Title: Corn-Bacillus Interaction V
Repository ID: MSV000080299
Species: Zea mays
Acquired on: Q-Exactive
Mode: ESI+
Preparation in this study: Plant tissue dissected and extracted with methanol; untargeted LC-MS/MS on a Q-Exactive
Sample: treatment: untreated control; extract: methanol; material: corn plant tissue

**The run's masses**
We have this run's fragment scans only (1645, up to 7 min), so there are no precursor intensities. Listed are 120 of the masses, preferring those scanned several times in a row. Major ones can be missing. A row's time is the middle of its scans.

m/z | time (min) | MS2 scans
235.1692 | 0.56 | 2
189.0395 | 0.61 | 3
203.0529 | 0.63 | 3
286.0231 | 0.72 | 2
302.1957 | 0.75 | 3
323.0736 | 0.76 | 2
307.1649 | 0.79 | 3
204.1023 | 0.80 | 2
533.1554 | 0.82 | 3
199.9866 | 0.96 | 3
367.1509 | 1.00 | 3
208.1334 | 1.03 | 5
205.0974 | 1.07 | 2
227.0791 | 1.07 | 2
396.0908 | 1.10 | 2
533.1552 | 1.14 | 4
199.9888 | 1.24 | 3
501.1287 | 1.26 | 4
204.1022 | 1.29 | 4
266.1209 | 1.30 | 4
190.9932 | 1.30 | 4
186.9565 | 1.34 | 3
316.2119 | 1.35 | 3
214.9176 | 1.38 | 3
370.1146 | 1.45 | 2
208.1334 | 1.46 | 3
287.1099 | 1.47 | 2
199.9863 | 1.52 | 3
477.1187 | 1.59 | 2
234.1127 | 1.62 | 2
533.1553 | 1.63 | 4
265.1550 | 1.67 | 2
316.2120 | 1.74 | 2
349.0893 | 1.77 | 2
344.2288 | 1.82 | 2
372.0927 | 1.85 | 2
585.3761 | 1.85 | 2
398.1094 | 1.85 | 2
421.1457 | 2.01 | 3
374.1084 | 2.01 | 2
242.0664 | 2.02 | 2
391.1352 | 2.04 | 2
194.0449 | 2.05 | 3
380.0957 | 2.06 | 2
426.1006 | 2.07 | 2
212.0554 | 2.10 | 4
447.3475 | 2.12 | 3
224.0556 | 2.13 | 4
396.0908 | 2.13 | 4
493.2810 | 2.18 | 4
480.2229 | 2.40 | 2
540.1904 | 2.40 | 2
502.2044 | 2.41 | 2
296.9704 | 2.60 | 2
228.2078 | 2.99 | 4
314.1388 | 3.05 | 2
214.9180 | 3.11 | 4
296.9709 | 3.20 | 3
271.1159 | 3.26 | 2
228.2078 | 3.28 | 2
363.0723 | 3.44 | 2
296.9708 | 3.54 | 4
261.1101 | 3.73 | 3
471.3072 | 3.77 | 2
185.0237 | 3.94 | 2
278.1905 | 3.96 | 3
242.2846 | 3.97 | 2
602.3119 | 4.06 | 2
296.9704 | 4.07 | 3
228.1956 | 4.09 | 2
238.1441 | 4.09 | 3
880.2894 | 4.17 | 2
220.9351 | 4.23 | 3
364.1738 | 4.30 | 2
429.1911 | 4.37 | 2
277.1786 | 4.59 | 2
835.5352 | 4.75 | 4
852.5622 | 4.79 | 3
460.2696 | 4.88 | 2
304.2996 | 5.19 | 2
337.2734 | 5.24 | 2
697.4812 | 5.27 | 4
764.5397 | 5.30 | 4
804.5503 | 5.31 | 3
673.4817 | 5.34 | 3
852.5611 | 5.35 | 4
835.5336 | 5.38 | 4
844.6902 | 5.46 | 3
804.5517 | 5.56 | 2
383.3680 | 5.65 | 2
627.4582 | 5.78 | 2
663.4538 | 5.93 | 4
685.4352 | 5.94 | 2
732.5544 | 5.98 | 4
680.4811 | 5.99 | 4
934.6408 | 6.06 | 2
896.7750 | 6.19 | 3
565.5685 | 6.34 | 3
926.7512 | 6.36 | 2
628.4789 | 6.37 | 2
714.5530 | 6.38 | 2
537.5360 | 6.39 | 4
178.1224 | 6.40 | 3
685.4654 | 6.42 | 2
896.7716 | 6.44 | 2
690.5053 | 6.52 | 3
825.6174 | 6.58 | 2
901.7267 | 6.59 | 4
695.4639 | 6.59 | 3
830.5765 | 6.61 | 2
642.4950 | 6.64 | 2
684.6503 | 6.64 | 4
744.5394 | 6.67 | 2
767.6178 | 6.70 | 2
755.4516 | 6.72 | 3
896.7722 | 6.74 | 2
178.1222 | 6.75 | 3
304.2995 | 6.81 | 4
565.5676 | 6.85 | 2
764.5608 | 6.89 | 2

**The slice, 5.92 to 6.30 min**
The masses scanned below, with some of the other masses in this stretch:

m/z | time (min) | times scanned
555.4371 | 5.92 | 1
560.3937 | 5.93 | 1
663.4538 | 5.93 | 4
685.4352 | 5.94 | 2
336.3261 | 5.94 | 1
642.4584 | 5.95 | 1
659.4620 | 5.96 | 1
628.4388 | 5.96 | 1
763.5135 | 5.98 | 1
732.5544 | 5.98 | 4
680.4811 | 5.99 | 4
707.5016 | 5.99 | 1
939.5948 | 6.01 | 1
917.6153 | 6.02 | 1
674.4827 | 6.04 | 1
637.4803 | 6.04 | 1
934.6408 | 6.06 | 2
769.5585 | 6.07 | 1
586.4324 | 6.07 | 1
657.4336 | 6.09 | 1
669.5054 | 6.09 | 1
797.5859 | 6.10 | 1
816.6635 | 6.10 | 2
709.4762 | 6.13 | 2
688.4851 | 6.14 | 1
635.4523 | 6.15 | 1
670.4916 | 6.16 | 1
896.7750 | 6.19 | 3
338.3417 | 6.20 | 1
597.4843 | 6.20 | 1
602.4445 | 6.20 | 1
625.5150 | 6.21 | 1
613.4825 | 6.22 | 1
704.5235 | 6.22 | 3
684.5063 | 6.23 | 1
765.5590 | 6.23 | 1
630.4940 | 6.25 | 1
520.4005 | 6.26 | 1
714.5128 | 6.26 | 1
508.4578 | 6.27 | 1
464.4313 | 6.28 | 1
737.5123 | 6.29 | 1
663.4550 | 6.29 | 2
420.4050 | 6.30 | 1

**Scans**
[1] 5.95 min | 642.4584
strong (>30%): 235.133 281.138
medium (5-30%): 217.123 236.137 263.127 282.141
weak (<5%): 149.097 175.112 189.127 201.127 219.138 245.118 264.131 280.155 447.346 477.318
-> Ion formula probably C35H64NO9+. This ion alone may not settle the call.
Assigned peaks: 189.127: C13H17O+ | 217.123: C14H17O2+ | 219.138: C14H19O2+ | 235.133: C14H19O3+ | 245.118: C15H17O3+ | 263.127: C15H19O4+ | 280.155: C15H22NO4+ | 281.138: C15H21O5+

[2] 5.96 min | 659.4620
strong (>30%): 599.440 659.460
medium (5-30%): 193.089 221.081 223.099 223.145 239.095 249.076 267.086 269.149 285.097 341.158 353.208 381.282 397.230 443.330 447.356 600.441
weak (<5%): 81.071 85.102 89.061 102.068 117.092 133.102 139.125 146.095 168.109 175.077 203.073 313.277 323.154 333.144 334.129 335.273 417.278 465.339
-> Ion formula probably C36H64N2NaO7+. This spectrum alone may not be enough to confirm it.
Assigned peaks: 81.071: C6H9+ | 85.102: C6H13+ | 117.092: C6H13O2+ | 193.089: C14H11N+• | 221.081: C12H13O4+ | 223.099: C15H13NO+• | 239.095: C15H13NO2+• | 249.076: C13H13O5+ | 267.086: C13H15O6+ | 285.097: C13H17O7+ | 333.144: C17H21N2O5+ | 334.129: C17H20NO6+ | 335.273: C25H35+ | 341.158: C15H26NaO7+ | 397.230: C18H34N2NaO6+ | 447.356: C25H48N2NaO3+ | 599.440: C34H60N2NaO5+ loss of C2H4O2 | 659.460: precursor

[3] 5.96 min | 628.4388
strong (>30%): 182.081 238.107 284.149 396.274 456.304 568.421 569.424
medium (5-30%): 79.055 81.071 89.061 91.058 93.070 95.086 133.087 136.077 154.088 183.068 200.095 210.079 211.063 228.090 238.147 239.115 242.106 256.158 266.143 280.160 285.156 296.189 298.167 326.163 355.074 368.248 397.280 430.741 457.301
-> Fragments with one fitting formula: 95.086 C7H11+, 93.070 C7H9+.

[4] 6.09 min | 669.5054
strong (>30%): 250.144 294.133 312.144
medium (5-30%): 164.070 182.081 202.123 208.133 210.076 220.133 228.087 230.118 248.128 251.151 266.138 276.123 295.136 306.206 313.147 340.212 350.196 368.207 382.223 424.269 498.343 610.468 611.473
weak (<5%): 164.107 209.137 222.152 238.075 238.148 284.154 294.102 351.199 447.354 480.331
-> Ion formula C37H69N2O8+; adduct and structure open. This ion alone may not settle the call.
Assigned peaks: 164.070: C9H10NO2+ | 164.107: C10H14NO+ | 182.081: C9H12NO3+ | 202.123: C13H16NO+ | 208.133: C12H18NO2+ | 210.076: C10H12NO4+ | 220.133: C13H18NO2+ | 228.087: C10H14NO5+ | 230.118: C14H16NO2+ | 248.128: C14H18NO3+ | 250.144: C14H20NO3+ | 266.138: C14H20NO4+ | 276.123: C15H18NO4+ | 294.133: C15H20NO5+ | 306.206: C18H28NO3+ | 312.144: C15H22NO6+ | 340.212: C18H30NO5+ | 350.196: C19H28NO5+ | 368.207: C19H30NO6+ | 382.223: C20H32NO6+ | 424.269: C23H38NO6+ | 480.331: C27H46NO6+ loss of C10H23NO2 | 498.343: C27H48NO7+ loss of C10H21NO | 610.468: C35H64NO7+ loss of C2H5NO

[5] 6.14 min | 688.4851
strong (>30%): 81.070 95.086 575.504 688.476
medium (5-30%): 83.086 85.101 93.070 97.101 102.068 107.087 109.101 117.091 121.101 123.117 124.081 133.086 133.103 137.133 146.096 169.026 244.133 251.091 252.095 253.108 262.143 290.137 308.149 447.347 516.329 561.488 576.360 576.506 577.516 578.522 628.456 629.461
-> Fragments with one fitting formula: 137.133 C10H17+, 133.086 C6H13O3+, 123.117 C9H15+, 121.101 C9H13+, 117.091 C6H13O2+, 109.101 C8H13+, 97.101 C7H13+, 95.086 C7H11+, 93.070 C7H9+, 85.101 C6H13+, 83.086 C6H11+, 81.070 C6H9+.

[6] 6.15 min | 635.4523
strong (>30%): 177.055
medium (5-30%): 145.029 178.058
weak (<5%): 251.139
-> [M+H]+ of C37H62O8; a weak lead is COc1cc(C=CC(=O)OCCCCCCCCCCCCCCCCCCCCCCCC(=O)OCC(O)CO)ccc1O or something close to it. Class: Cinnamic acids and derivatives.
Structure candidates for C37H62O8 [M+H]+, most likely first: COc1cc(C=CC(=O)OCCCCCCCCCCCCCCCCCCCCCCCC(=O)OCC(O)CO)ccc1O: 0.24 | COc1cc(C=CC(=O)OCC(O)COC(=O)CCCCCCCCCCCCCCCCCCCCCCCO)ccc1O (in silico): 0.03 | other: 0.73
Assigned peaks: 145.029: C9H5O2+ | 177.055: C10H9O3+

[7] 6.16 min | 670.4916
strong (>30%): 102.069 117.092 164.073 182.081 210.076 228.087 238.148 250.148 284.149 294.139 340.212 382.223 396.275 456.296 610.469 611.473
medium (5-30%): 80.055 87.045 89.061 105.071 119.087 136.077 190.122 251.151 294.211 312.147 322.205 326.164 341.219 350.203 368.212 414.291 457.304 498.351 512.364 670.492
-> Neutral losses: C2H4O2 to 610.469. Fragments with one fitting formula: 87.045 C4H7O2+.

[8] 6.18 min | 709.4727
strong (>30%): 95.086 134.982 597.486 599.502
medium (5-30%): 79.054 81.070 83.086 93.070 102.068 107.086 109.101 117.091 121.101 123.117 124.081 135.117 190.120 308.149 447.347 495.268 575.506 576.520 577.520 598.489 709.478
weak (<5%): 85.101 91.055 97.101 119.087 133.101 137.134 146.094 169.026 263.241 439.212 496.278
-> Fragments with one fitting formula: 135.117 C10H15+, 123.117 C9H15+, 121.101 C9H13+, 117.091 C6H13O2+, 109.101 C8H13+, 107.086 C8H11+, 95.086 C7H11+, 93.070 C7H9+, 83.086 C6H11+, 81.070 C6H9+, 79.054 C6H7+.

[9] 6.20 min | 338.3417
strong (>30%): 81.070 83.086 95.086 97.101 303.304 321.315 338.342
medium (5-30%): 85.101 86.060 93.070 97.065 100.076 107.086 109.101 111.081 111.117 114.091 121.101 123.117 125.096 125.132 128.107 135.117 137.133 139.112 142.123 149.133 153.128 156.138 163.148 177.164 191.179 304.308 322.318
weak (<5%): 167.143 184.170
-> Ion C22H44NO+, likely [M+H]+ of C22H43NO; structure open. Class: Fatty Acyls.
Assigned peaks: 81.070: C6H9+ | 83.086: C6H11+ | 85.101: C6H13+ | 86.060: C4H8NO+ | 93.070: C7H9+ | 95.086: C7H11+ | 97.065: C6H9O+ | 97.101: C7H13+ | 100.076: C5H10NO+ | 107.086: C8H11+ | 109.101: C8H13+ | 111.081: C7H11O+ | 111.117: C8H15+ | 114.091: C6H12NO+ | 121.101: C9H13+ | 123.117: C9H15+ | 125.096: C8H13O+ | 125.132: C9H17+ | 128.107: C7H14NO+ | 135.117: C10H15+ | 137.133: C10H17+ | 139.112: C9H15O+ loss of C13H29N | 142.123: C8H16NO+ loss of C14H28 | 149.133: C11H17+ | 153.128: C10H17O+ loss of C12H27N | 156.138: C9H18NO+ loss of C13H26 | 163.148: C12H19+ | 167.143: C11H19O+ loss of C11H25N | 177.164: C13H21+ | 184.170: C11H22NO+ loss of C11H22 | 303.304: C22H39+ loss of H2O + NH3 | 321.315: C22H41O+ loss of NH3 | 338.342: precursor

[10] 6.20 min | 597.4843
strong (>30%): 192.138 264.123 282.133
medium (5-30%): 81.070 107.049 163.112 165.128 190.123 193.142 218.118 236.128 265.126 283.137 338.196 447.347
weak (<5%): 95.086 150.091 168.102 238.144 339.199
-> Fragments with one fitting formula: 165.128 C11H17O+, 163.112 C11H15O+, 107.049 C7H7O+, 81.070 C6H9+.

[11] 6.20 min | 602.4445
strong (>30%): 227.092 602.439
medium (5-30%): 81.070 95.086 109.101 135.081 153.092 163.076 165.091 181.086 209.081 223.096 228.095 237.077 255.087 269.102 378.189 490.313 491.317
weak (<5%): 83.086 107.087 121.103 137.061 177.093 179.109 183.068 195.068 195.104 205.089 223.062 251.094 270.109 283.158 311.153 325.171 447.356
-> Fragments with one fitting formula: 165.091 C10H13O2+, 153.092 C9H13O2+, 135.081 C9H11O+, 109.101 C8H13+, 95.086 C7H11+, 81.070 C6H9+.

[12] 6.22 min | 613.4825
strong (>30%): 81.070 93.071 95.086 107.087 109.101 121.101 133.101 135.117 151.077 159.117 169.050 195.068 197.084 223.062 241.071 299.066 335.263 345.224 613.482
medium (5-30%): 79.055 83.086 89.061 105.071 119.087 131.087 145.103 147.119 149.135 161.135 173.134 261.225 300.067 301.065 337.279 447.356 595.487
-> Ion formula C39H65O5+; adduct and structure open. This scan alone may not settle the call.

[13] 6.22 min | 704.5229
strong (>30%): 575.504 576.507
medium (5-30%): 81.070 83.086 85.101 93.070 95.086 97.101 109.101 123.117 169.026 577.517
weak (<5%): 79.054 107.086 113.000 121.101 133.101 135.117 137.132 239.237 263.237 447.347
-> Ion C38H75NO8P+, likely [M+NH4]+ of C38H71O8P; structure open. Class: Glycerophospholipids.
Assigned peaks: 79.054: C6H7+ | 81.070: C6H9+ | 83.086: C6H11+ | 85.101: C6H13+ | 93.070: C7H9+ | 95.086: C7H11+ | 97.101: C7H13+ | 109.101: C8H13+ | 121.101: C9H13+ | 123.117: C9H15+ | 169.026: C4H10O5P+ | 239.237: C16H31O+ | 263.237: C18H31O+ | 575.504: C37H67O4+

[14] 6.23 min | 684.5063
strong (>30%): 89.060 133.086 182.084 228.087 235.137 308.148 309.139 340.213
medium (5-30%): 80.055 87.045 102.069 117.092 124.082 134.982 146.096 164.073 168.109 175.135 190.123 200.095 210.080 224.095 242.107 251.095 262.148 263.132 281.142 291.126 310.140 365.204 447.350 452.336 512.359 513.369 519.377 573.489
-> Fragments with one fitting formula: 133.086 C6H13O3+, 89.060 C4H9O2+, 87.045 C4H7O2+. Commonly read as 133.086 (polyethylene glycol unit), 89.060 (polyethylene glycol unit), though other structures fit.

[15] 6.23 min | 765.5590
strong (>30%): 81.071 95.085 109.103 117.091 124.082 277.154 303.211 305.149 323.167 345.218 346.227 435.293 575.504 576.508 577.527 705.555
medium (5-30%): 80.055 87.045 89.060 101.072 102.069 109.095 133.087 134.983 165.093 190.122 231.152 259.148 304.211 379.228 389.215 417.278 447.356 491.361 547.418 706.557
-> Fragments with one fitting formula: 117.091 C6H13O2+, 95.085 C7H11+, 87.045 C4H7O2+.

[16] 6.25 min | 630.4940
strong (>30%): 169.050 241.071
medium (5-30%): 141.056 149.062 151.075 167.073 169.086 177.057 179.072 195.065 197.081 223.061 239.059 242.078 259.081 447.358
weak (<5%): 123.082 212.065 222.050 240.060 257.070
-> Ion C35H68NO8+, likely [M+NH4]+ of C35H64O8; structure open.
Assigned peaks: 151.075: C9H11O2+ | 169.050: C8H9O4+ | 169.086: C9H13O3+ | 195.065: C10H11O4+ | 197.081: C10H13O4+ | 223.061: C11H11O5+ | 241.071: C11H13O6+ | 259.081: C11H15O7+

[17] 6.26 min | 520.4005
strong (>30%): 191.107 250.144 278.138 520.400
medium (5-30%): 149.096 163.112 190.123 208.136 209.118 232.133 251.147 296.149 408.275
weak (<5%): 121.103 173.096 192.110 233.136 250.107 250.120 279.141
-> Formula candidates: C31H54NO5+ 0.82. Assuming C31H54NO5+: assigned ions: 408.275 C23H38NO5+, 296.149 C15H22NO5+, 278.138 C15H20NO4+, 250.144 C14H20NO3+, 232.133 C14H18NO2+, 209.118 C12H17O3+, 191.107 C12H15O2+, 190.123 C12H16NO+, 173.096 C12H13O+, 163.112 C11H15O+, 149.096 C10H13O+.

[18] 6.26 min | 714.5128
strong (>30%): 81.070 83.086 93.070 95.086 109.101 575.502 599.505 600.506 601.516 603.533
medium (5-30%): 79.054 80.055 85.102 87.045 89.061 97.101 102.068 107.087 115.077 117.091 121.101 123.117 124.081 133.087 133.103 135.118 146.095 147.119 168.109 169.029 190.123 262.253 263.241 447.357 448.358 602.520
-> Fragments with one fitting formula: 123.117 C9H15+, 121.101 C9H13+, 117.091 C6H13O2+, 109.101 C8H13+, 97.101 C7H13+, 95.086 C7H11+, 93.070 C7H9+, 83.086 C6H11+, 81.070 C6H9+, 79.054 C6H7+.

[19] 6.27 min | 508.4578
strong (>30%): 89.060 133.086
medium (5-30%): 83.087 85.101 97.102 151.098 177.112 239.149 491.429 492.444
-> [M+NH4]+ of C28H58O6; a weak lead is 2-[2-[2-[2-(2-octadecoxyethoxy)ethoxy]ethoxy]ethoxy]ethanol, CCCCCCCCCCCCCCCCCCOCCOCCOCCOCCOCCO or something close to it. Class: Organooxygen compounds.
Assigned peaks: 83.087: C6H11+ | 85.101: C6H13+ | 97.102: C7H13+ | 239.149: C10H23O6+ | 491.429: C28H59O6+ loss of NH3

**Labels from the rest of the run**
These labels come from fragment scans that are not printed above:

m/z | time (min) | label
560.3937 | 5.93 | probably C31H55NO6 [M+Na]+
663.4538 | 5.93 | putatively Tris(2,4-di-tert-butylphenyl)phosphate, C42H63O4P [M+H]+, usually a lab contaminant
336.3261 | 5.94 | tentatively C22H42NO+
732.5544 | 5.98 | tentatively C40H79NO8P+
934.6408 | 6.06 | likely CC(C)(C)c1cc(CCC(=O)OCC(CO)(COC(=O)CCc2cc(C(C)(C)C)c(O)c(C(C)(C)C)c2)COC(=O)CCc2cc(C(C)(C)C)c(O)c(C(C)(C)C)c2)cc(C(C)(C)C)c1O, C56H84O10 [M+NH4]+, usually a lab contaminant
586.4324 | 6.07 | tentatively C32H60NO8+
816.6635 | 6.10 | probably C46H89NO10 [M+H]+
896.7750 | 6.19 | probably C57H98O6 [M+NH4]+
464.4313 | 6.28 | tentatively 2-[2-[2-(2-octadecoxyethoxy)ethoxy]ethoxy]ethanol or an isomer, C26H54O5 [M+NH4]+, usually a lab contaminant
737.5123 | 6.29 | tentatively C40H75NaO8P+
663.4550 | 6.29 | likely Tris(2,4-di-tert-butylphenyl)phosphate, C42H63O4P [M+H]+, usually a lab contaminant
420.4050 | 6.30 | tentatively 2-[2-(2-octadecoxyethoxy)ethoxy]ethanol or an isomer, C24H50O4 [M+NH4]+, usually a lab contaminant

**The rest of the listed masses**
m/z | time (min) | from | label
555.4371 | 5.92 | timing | probably [M+NH4]+ of the molecule that gives 560.3937 (C31H55NO6)
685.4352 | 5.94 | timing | probably [M+Na]+ of the molecule that gives 663.4538 (putatively Tris(2,4-di-tert-butylphenyl)phosphate), usually a lab contaminant
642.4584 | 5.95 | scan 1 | tentatively C35H64NO9+
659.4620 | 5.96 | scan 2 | tentatively C36H64N2NaO7+
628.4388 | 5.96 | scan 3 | unknown
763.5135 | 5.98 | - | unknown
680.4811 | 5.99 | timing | probably [M+NH4]+ of the molecule that gives 663.4538 (putatively Tris(2,4-di-tert-butylphenyl)phosphate), usually a lab contaminant
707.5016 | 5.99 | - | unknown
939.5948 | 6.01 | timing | probably [M+Na]+ of the molecule that gives 934.6408 (C56H84O10), usually a lab contaminant
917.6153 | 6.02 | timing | probably [M+H]+ of the molecule that gives 934.6408 (C56H84O10), usually a lab contaminant
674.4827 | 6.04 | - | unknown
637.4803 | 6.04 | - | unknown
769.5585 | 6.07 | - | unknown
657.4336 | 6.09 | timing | probably [M+Na]+ of the molecule that gives 635.4523 (C37H62O8)
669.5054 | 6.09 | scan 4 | probably C37H69N2O8+
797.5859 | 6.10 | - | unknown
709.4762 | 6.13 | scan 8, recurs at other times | unknown (perhaps background, or a peak's tail)
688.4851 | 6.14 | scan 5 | unknown
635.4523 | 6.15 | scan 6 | tentatively COc1cc(C=CC(=O)OCCCCCCCCCCCCCCCCCCCCCCCC(=O)OCC(O)CO)ccc1O or an isomer, C37H62O8 [M+H]+
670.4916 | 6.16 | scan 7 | unknown
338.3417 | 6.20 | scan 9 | probably C22H43NO [M+H]+
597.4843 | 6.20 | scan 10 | unknown
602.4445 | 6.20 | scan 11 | unknown
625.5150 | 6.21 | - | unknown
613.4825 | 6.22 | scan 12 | probably C39H65O5+
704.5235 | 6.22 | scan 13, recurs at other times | probably C38H71O8P [M+NH4]+ (perhaps background, or a peak's tail)
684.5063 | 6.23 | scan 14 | unknown
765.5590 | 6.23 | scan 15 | unknown
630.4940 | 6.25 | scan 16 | probably C35H64O8 [M+NH4]+
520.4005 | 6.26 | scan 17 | unknown
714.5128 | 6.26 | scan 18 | unknown
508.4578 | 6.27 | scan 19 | tentatively 2-[2-[2-[2-(2-octadecoxyethoxy)ethoxy]ethoxy]ethoxy]ethanol or an isomer, C28H58O6 [M+NH4]+, usually a lab contaminant

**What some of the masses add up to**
- At 5.93 min, 2 masses probably come from one molecule, C31H55NO6: 560.3937 [M+Na]+ and 555.4371 [M+NH4]+.
- At 5.93 min, 3 masses probably come from one molecule, putatively Tris(2,4-di-tert-butylphenyl)phosphate (C42H63O4P), usually a lab contaminant: 663.4538 [M+H]+, 685.4352 [M+Na]+ and 680.4811 [M+NH4]+.
- At 6.06 min, 3 masses probably come from one molecule, likely CC(C)(C)c1cc(CCC(=O)OCC(CO)(COC(=O)CCc2cc(C(C)(C)C)c(O)c(C(C)(C)C)c2)COC(=O)CCc2cc(C(C)(C)C)c(O)c(C(C)(C)C)c2)cc(C(C)(C)C)c1O (C56H84O10), usually a lab contaminant: 934.6408 [M+NH4]+, 917.6153 [M+H]+ and 939.5948 [M+Na]+.
- At 6.15 min, 2 masses probably come from one molecule, tentatively COc1cc(C=CC(=O)OCCCCCCCCCCCCCCCCCCCCCCCC(=O)OCC(O)CO)ccc1O or an isomer (C37H62O8): 635.4523 [M+H]+ and 657.4336 [M+Na]+.